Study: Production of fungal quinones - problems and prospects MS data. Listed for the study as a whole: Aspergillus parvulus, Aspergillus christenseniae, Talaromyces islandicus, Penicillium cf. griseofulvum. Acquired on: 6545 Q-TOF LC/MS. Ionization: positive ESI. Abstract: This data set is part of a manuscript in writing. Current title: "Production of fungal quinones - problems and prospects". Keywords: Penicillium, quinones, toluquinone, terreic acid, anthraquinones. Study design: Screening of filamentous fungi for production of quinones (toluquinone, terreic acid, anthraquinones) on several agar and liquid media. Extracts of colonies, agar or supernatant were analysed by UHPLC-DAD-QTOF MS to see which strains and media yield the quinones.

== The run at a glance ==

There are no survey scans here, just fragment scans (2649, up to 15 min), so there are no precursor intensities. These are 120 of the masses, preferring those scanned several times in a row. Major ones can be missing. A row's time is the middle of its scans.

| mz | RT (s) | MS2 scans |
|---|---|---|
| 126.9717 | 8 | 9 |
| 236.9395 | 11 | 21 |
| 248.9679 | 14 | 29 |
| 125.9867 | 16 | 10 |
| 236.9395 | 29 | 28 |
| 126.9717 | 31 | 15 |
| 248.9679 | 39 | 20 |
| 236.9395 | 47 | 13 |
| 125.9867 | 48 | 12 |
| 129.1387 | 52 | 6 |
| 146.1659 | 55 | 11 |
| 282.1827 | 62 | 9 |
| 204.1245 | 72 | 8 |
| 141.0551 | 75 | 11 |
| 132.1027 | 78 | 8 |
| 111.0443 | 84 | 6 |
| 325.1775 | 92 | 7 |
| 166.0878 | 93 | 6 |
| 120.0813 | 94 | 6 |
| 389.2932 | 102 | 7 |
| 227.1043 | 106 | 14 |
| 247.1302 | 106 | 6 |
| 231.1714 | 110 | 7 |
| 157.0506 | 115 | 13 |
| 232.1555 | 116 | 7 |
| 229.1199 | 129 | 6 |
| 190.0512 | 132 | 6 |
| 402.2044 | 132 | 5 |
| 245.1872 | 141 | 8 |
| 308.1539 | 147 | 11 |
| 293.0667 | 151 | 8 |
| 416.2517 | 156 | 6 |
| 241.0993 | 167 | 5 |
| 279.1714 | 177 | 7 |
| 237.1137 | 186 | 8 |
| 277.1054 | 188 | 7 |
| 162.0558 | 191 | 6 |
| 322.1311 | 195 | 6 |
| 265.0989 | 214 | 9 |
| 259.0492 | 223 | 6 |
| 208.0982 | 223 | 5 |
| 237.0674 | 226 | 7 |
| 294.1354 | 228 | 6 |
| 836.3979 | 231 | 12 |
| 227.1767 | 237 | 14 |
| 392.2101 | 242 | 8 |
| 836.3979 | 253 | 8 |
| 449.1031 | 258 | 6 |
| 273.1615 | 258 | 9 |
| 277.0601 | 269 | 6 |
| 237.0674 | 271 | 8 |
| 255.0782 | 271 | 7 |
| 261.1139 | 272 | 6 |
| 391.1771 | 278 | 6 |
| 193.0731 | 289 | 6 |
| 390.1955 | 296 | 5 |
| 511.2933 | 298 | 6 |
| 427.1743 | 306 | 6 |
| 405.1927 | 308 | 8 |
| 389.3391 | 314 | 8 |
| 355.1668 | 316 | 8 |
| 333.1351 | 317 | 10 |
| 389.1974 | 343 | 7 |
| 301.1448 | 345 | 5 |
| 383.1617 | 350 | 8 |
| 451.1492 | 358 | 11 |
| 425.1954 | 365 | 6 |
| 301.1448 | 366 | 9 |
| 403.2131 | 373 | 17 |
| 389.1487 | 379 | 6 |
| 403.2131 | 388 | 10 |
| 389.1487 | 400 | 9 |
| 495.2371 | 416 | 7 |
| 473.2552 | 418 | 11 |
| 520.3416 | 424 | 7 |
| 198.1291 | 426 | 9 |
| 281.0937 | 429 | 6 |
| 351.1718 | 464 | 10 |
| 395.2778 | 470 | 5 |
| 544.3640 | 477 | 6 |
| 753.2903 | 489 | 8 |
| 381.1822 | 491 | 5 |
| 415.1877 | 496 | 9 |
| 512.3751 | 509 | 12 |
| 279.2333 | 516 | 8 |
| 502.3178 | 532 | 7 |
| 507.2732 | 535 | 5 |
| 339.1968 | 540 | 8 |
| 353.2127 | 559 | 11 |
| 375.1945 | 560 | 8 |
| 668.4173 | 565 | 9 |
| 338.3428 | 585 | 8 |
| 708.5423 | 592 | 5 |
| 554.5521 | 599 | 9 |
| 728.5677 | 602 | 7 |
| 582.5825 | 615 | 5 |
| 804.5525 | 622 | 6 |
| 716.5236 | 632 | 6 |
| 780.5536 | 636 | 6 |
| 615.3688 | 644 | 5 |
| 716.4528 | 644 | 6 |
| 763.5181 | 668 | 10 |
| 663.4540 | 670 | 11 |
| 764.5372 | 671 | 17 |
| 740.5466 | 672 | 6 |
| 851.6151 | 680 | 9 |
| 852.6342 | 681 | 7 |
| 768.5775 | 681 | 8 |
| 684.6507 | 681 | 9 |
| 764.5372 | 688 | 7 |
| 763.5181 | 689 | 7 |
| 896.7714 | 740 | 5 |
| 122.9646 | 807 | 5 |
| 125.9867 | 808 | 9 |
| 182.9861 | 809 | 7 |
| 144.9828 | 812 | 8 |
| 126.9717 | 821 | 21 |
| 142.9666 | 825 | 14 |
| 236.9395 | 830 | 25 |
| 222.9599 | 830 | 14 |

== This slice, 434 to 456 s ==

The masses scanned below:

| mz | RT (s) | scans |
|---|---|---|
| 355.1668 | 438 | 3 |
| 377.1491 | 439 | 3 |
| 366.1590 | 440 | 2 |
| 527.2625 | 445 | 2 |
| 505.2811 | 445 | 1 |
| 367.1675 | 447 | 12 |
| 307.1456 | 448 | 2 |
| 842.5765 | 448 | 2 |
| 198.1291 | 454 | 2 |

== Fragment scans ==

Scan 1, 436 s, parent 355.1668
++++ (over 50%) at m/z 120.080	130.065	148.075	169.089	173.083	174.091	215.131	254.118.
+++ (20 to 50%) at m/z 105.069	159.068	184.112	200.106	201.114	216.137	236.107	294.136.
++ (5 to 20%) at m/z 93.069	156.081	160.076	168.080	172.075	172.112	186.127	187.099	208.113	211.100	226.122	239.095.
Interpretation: Tentatively Asperorydine H, CNc1cccc2c1C(=O)C1C3C(O)=C(C(C)=O)C(=O)N3C(C)(C)C1C2 (C20H22N2O4, [M+H]+). Estimated probability 0.56.
Peaks:
- 93.069 C7H9+
- 105.069 C8H9+
- 120.080 C8H10N+
- 130.065 C9H8N+
- 148.075 C9H10NO+
- 156.081 C11H10N+
- 159.068 C10H9NO+•
- 160.076 C10H10NO+
- 168.080 C12H10N+
- 169.089 C12H11N+•
- 172.075 C11H10NO+
- 172.112 C12H14N+
- 173.083 C11H11NO+•
- 174.091 C11H12NO+
- 184.112 C13H14N+
- 186.127 C13H16N+
- 187.099 C12H13NO+•
- 200.106 C13H14NO+
- 201.114 C13H15NO+•
- 208.113 C15H14N+
- 211.100 C14H13NO+•
- 215.131 C14H17NO+•
- 216.137 C14H18NO+
- 226.122 C15H16NO+
- 236.107 C16H14NO+
- 239.095 C15H13NO2+•
- 254.118 C16H16NO2+
- 294.136 C18H18N2O2+•
Chance of each structure for C20H22N2O4 [M+H]+:
- Asperorydine H, CNc1cccc2c1C(=O)C1C3C(O)=C(C(C)=O)C(=O)N3C(C)(C)C1C2 (56%)
- other (44%)

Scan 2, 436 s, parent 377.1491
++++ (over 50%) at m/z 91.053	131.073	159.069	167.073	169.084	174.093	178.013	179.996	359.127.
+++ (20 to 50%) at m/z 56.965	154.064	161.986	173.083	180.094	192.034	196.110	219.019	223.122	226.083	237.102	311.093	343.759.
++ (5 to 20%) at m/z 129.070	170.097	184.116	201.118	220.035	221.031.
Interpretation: Elutes with scan 1, and together they fit one molecule, C20H22N2O4, as [M+H]+ there and [M+Na]+ here. That would make the ion C20H22N2NaO4+.

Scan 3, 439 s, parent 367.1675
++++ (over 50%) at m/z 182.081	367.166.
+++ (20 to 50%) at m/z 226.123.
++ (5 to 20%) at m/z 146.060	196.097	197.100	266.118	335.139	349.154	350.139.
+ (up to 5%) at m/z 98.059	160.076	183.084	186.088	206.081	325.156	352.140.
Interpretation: Likely formula C21H22N2O4 ([M+H]+, ion C21H23N2O4+). Estimated probability 0.93.
Peaks:
- 98.059 C5H8NO+
- 146.060 C9H8NO+
- 160.076 C10H10NO+
- 182.081 C9H12NO3+
- 196.097 C10H14NO3+
- 206.081 C11H12NO3+
- 226.123 C15H16NO+
- 266.118 C17H16NO2+
- 335.139 C20H19N2O3+ loss of CH4O
- 349.154 C21H21N2O3+ loss of H2O
- 350.139 C21H20NO4+ loss of NH3
- 367.166 precursor
Chance of each structure for C21H22N2O4 [M+H]+:
- Speradine a, CC(=O)C1=C(O)C2C3C4C(=O)N(C)c5cccc(c54)CC3C(C)(C)N2C1=O (15%)
- other (85%)

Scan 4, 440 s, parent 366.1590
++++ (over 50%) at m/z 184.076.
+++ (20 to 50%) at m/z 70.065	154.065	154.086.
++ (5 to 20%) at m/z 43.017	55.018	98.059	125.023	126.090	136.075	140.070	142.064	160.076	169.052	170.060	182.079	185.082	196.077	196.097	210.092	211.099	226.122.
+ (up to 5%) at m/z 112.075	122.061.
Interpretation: Reads as metal adduct ion. Estimated probability 0.52.

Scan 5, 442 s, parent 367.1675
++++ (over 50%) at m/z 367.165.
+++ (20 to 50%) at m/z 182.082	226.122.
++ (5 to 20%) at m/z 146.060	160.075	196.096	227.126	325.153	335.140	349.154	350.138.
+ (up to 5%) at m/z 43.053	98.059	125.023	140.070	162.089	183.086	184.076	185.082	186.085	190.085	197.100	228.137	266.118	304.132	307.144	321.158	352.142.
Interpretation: Likely formula C21H22N2O4 ([M+H]+, ion C21H23N2O4+). Estimated probability 0.91.
Peaks:
- 43.053 C3H7+
- 98.059 C5H8NO+
- 125.023 C6H5O3+
- 140.070 C7H10NO2+
- 146.060 C9H8NO+
- 160.075 C10H10NO+
- 182.082 C9H12NO3+
- 184.076 C12H10NO+
- 190.085 C11H12NO2+
- 196.096 C10H14NO3+
- 226.122 C15H16NO+
- 228.137 C15H18NO+
- 266.118 C17H16NO2+
- 304.132 C20H18NO2+ loss of CH5NO2
- 307.144 C19H19N2O2+ loss of C2H4O2
- 321.158 C20H21N2O2+ loss of CH2O2
- 325.153 C19H21N2O3+ loss of C2H2O
- 335.140 C20H19N2O3+ loss of CH4O
- 349.154 C21H21N2O3+ loss of H2O
- 350.138 C21H20NO4+ loss of NH3
- 352.142 C20H20N2O4+•
- 367.165 precursor
Chance of each structure for C21H22N2O4 [M+H]+:
- Speradine a, CC(=O)C1=C(O)C2C3C4C(=O)N(C)c5cccc(c54)CC3C(C)(C)N2C1=O (15%)
- other (85%)

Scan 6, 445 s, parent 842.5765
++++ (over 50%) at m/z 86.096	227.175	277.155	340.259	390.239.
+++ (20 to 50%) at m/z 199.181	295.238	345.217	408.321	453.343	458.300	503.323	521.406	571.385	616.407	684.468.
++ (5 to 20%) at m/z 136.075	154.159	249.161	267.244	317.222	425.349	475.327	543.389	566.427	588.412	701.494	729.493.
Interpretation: Likely formula C45H75N7O8 ([M+H]+, ion C45H76N7O8+). Estimated probability 0.95. Class: Carboxylic acids and derivatives.
Peaks:
- 86.096 C5H12N+
- 136.075 C8H10NO+
- 154.159 C10H20N+
- 199.181 C11H23N2O+
- 227.175 C12H23N2O2+
- 249.161 C14H21N2O2+
- 267.244 C16H31N2O+
- 277.155 C15H21N2O3+
- 295.238 C17H31N2O2+
- 317.222 C19H29N2O2+
- 340.259 C18H34N3O3+
- 345.217 C20H29N2O3+
- 408.321 C23H42N3O3+
- 571.385 C32H51N4O5+
- 616.407 C33H54N5O6+

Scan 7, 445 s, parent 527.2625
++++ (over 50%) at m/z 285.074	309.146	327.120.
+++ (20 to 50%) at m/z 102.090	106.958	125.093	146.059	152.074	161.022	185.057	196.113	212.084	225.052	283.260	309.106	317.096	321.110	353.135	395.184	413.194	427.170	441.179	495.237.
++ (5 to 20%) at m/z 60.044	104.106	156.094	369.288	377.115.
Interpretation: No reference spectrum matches. Formula: undetermined. Small ions: 104.106 C5H14NO+, 60.044 C2H6NO+.

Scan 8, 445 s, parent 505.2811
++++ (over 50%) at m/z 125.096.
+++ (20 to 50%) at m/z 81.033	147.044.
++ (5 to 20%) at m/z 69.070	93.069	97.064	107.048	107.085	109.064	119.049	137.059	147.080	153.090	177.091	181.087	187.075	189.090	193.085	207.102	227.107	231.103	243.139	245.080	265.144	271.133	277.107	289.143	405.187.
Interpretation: Tentative composition C28H41O8+. This ion alone may not settle the call. Estimated probability 0.65.
Peaks:
- 69.070 C5H9+
- 81.033 C5H5O+
- 93.069 C7H9+
- 97.064 C6H9O+
- 107.048 C7H7O+
- 107.085 C8H11+
- 109.064 C7H9O+
- 119.049 C8H7O+
- 125.096 C8H13O+
- 137.059 C8H9O2+
- 147.044 C9H7O2+
- 147.080 C10H11O+
- 153.090 C9H13O2+
- 177.091 C11H13O2+
- 187.075 C12H11O2+
- 189.090 C12H13O2+
- 193.085 C11H13O3+
- 207.102 C12H15O3+
- 227.107 C15H15O2+
- 243.139 C16H19O2+
- 245.080 C14H13O4+
- 265.144 C15H21O4+
- 271.133 C17H19O3+
- 277.107 C15H17O5+
- 289.143 C17H21O4+
- 405.187 C22H29O7+

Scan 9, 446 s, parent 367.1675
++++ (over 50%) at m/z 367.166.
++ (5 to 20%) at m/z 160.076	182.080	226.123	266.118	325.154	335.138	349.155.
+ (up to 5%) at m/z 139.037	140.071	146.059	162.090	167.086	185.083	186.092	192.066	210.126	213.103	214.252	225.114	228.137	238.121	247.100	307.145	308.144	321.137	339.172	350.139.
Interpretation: Likely formula C21H22N2O4 ([M+H]+, ion C21H23N2O4+). Estimated probability 0.91. Class: Isoindoles and derivatives.
Peaks:
- 140.071 C7H10NO2+
- 146.059 C9H8NO+
- 160.076 C10H10NO+
- 162.090 C10H12NO+
- 167.086 C13H11+
- 182.080 C9H12NO3+
- 185.083 C12H11NO+•
- 186.092 C12H12NO+
- 192.066 C10H10NO3+
- 210.126 C15H16N+
- 225.114 C15H15NO+•
- 226.123 C15H16NO+
- 228.137 C15H18NO+
- 238.121 C16H16NO+
- 266.118 C17H16NO2+
- 307.145 C19H19N2O2+ loss of C2H4O2
- 325.154 C19H21N2O3+ loss of C2H2O
- 335.138 C20H19N2O3+ loss of CH4O
- 349.155 C21H21N2O3+ loss of H2O
- 350.139 C21H20NO4+ loss of NH3
- 367.166 precursor
Chance of each structure for C21H22N2O4 [M+H]+:
- Speradine a, CC(=O)C1=C(O)C2C3C4C(=O)N(C)c5cccc(c54)CC3C(C)(C)N2C1=O (38%)
- other (62%)

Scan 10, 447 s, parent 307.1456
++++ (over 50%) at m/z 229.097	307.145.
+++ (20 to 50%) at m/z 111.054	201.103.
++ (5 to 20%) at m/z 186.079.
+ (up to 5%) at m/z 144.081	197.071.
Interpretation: The ion is C19H19N2O2+. Estimated probability 1.00. Class: Diazines. May be an in-source fragment.
Peaks:
- 111.054 C5H7N2O+
- 144.081 C10H10N+
- 197.071 C12H9N2O+
- 201.103 C12H13N2O+
- 229.097 C13H13N2O2+ loss of C6H6
- 307.145 precursor

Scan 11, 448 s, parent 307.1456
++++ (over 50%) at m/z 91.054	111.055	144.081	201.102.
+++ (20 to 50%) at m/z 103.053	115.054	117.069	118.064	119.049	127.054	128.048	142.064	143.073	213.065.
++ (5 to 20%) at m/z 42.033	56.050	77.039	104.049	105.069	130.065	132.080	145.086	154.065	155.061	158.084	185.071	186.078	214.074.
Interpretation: The ion is C19H19N2O2+. May be an in-source fragment. Estimated probability 0.99.
Peaks:
- 42.033 C2H4N+
- 56.050 C3H6N+
- 77.039 C6H5+
- 91.054 C7H7+
- 103.053 C8H7+
- 104.049 C7H6N+
- 105.069 C8H9+
- 111.055 C5H7N2O+
- 115.054 C9H7+
- 117.069 C9H9+
- 119.049 C8H7O+
- 127.054 C10H7+
- 128.048 C9H6N+
- 130.065 C9H8N+
- 132.080 C9H10N+
- 142.064 C10H8N+
- 143.073 C10H9N+•
- 144.081 C10H10N+
- 154.065 C11H8N+
- 158.084 C10H10N2+•
- 185.071 C11H9N2O+
- 186.078 C11H10N2O+•
- 201.102 C12H13N2O+
- 213.065 C12H9N2O2+ loss of C7H10

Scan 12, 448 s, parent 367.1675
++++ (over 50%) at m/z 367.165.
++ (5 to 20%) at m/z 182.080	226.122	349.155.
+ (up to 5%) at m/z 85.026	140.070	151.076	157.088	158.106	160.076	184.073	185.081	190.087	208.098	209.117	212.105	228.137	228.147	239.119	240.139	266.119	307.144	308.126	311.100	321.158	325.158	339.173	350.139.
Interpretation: Likely formula C21H22N2O4 ([M+H]+, ion C21H23N2O4+). Estimated probability 0.94. Class: Isoindoles and derivatives.
Peaks:
- 140.070 C7H10NO2+
- 151.076 C9H11O2+
- 157.088 C11H11N+•
- 160.076 C10H10NO+
- 182.080 C9H12NO3+
- 185.081 C9H13O4+
- 190.087 C11H12NO2+
- 209.117 C12H17O3+
- 212.105 C14H14NO+
- 226.122 C15H16NO+
- 228.137 C15H18NO+
- 239.119 C15H15N2O+
- 240.139 C16H18NO+
- 307.144 C19H19N2O2+ loss of C2H4O2
- 308.126 C19H18NO3+ loss of C2H5NO
- 311.100 C17H15N2O4+ loss of C4H8
- 321.158 C20H21N2O2+ loss of CH2O2
- 349.155 C21H21N2O3+ loss of H2O
- 350.139 C21H20NO4+ loss of NH3
- 367.165 precursor
Chance of each structure for C21H22N2O4 [M+H]+:
- Speradine a, CC(=O)C1=C(O)C2C3C4C(=O)N(C)c5cccc(c54)CC3C(C)(C)N2C1=O (39%)
- other (61%)

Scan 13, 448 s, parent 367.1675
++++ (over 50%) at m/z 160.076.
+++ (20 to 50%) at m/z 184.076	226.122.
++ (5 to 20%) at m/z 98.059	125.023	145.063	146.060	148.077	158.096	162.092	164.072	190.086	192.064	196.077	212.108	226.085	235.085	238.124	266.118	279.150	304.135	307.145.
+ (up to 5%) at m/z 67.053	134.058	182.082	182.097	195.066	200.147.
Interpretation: Likely formula C21H22N2O4 ([M+H]+, ion C21H23N2O4+). Estimated probability 0.89.
Peaks:
- 67.053 C5H7+
- 98.059 C5H8NO+
- 125.023 C6H5O3+
- 146.060 C9H8NO+
- 158.096 C11H12N+
- 160.076 C10H10NO+
- 162.092 C10H12NO+
- 182.082 C9H12NO3+
- 182.097 C13H12N+
- 184.076 C12H10NO+
- 190.086 C11H12NO2+
- 192.064 C10H10NO3+
- 212.108 C14H14NO+
- 226.085 C14H12NO2+
- 226.122 C15H16NO+
- 235.085 C15H11N2O+
- 266.118 C17H16NO2+
- 279.150 C18H19N2O+ loss of C3H4O3
- 307.145 C19H19N2O2+ loss of C2H4O2
Chance of each structure for C21H22N2O4 [M+H]+:
- Speradine a, CC(=O)C1=C(O)C2C3C4C(=O)N(C)c5cccc(c54)CC3C(C)(C)N2C1=O (42%)
- other (58%)

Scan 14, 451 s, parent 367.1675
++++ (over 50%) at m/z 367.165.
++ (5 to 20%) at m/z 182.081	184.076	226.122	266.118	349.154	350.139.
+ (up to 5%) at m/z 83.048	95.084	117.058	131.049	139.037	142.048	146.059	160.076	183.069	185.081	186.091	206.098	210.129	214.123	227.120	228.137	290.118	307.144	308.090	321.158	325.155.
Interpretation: Best formula C21H22N2O4 as [M+H]+; not identified further.
Peaks:
- 83.048 C5H7O+
- 95.084 C7H11+
- 117.058 C8H7N+•
- 131.049 C9H7O+
- 142.048 C6H8NO3+
- 146.059 C9H8NO+
- 160.076 C10H10NO+
- 182.081 C9H12NO3+
- 184.076 C12H10NO+
- 185.081 C9H13O4+
- 186.091 C12H12NO+
- 214.123 C14H16NO+
- 226.122 C15H16NO+
- 228.137 C15H18NO+
- 266.118 C17H16NO2+
- 290.118 C19H16NO2+ loss of C2H7NO2
- 307.144 C19H19N2O2+ loss of C2H4O2
- 308.090 C18H14NO4+ loss of C3H9N
- 321.158 C20H21N2O2+ loss of CH2O2
- 325.155 C19H21N2O3+ loss of C2H2O
- 349.154 C21H21N2O3+ loss of H2O
- 350.139 C21H20NO4+ loss of NH3
- 367.165 precursor

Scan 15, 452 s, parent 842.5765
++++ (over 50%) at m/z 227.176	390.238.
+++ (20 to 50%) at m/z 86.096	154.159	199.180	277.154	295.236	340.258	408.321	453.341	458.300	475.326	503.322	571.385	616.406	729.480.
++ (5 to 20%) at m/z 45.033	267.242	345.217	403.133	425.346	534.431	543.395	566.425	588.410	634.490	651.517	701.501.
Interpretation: Likely formula C45H75N7O8 ([M+H]+, ion C45H76N7O8+). Estimated probability 0.94. Class: Carboxylic acids and derivatives.
Peaks:
- 45.033 C2H5O+
- 86.096 C5H12N+
- 154.159 C10H20N+
- 199.180 C11H23N2O+
- 227.176 C12H23N2O2+
- 267.242 C16H31N2O+
- 277.154 C15H21N2O3+
- 295.236 C17H31N2O2+
- 340.258 C18H34N3O3+
- 345.217 C20H29N2O3+
- 408.321 C23H42N3O3+
- 543.395 C36H51N2O2+
- 571.385 C32H51N4O5+
- 616.406 C33H54N5O6+

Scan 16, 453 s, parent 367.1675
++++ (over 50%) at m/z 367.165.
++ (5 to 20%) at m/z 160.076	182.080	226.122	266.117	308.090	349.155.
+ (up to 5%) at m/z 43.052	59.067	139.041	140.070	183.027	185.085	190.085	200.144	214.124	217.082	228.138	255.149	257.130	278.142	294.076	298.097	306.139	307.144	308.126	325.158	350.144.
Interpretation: Likely formula C21H22N2O4 ([M+H]+, ion C21H23N2O4+). Estimated probability 0.92.
Peaks:
- 140.070 C7H10NO2+
- 160.076 C10H10NO+
- 182.080 C9H12NO3+
- 190.085 C11H12NO2+
- 200.144 C14H18N+
- 226.122 C15H16NO+
- 228.138 C15H18NO+
- 255.149 C16H19N2O+
- 266.117 C17H16NO2+
- 278.142 C18H18N2O+•
- 294.076 C17H12NO4+ loss of C4H11N
- 298.097 C21H14O2+•
- 307.144 C19H19N2O2+ loss of C2H4O2
- 308.090 C18H14NO4+ loss of C3H9N
- 308.126 C19H18NO3+ loss of C2H5NO
- 349.155 C21H21N2O3+ loss of H2O
- 367.165 precursor

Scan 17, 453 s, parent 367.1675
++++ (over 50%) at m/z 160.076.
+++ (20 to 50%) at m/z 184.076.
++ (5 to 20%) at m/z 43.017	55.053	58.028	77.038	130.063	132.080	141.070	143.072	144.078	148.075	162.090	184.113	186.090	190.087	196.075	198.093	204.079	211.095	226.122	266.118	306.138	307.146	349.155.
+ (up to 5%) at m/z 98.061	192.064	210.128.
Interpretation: Likely formula C21H22N2O4 ([M+H]+, ion C21H23N2O4+). Estimated probability 0.91.
Peaks:
- 43.017 C2H3O+
- 55.053 C4H7+
- 58.028 C2H4NO+
- 77.038 C6H5+
- 98.061 C5H8NO+
- 132.080 C9H10N+
- 141.070 C11H9+
- 148.075 C9H10NO+
- 160.076 C10H10NO+
- 162.090 C10H12NO+
- 184.076 C12H10NO+
- 186.090 C12H12NO+
- 192.064 C10H10NO3+
- 196.075 C13H10NO+
- 204.079 C15H10N+
- 210.128 C15H16N+
- 211.095 C11H15O4+
- 226.122 C15H16NO+
- 266.118 C17H16NO2+
- 349.155 C21H21N2O3+ loss of H2O
Chance of each structure for C21H22N2O4 [M+H]+:
- Speradine a, CC(=O)C1=C(O)C2C3C4C(=O)N(C)c5cccc(c54)CC3C(C)(C)N2C1=O (42%)
- other (58%)

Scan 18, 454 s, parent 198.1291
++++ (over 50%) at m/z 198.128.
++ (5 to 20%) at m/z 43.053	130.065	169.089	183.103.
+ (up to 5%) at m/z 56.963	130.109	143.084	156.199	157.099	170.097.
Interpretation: The ion is C14H16N+. Estimated probability 0.96.
Peaks:
- 43.053 C3H7+
- 130.065 C9H8N+ loss of C5H8
- 170.097 C12H12N+ loss of C2H4
- 183.103 C13H13N+•
- 198.128 precursor
Chance of each structure for C14H15N [M+H]+:
- 9-ethyl-1,2-dihydrocarbazole, CCn1c2c(c3ccccc31)C=CCC2 (16%)
- 3,3-dimethyl-4,9-dihydrocarbazole, CC1(C)C=Cc2[nH]c3ccccc3c2C1 (6%)
- 2-ethyl-1-methyl-4H-indeno[1,2-b]pyrrole, CCc1cc2c(n1C)-c1ccccc1C2 (3%)
- other (75%)

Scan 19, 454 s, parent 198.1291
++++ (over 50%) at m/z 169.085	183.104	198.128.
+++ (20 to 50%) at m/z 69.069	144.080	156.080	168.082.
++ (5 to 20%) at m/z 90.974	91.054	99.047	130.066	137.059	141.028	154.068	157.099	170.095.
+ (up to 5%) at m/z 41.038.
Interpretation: The ion is C14H16N+. Estimated probability 0.99.
Peaks:
- 41.038 C3H5+
- 69.069 C5H9+
- 91.054 C7H7+
- 130.066 C9H8N+ loss of C5H8
- 144.080 C10H10N+ loss of C4H6
- 156.080 C11H10N+ loss of C3H6
- 170.095 C12H12N+ loss of C2H4
- 183.104 C13H13N+•
- 198.128 precursor

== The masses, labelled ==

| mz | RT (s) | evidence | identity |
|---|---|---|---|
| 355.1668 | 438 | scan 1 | tentatively Asperorydine H, C20H22N2O4 [M+H]+ |
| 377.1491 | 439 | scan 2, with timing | probably [M+Na]+ of the molecule that gives 355.1668 (tentatively Asperorydine H) |
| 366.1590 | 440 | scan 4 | probably a metal adduct ion |
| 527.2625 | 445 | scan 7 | unassigned |
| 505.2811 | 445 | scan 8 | tentatively C28H41O8+ |
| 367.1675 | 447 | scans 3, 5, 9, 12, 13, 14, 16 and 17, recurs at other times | probably C21H22N2O4 [M+H]+ (perhaps background, or a peak's tail) |
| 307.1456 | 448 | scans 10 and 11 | C19H19N2O2+ |
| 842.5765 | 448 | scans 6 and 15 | probably C45H75N7O8 [M+H]+ |
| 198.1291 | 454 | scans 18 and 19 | C14H16N+ |

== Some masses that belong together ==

- At 438 s, 2 masses probably come from one molecule, tentatively Asperorydine H (C20H22N2O4): 355.1668 [M+H]+ and 377.1491 [M+Na]+.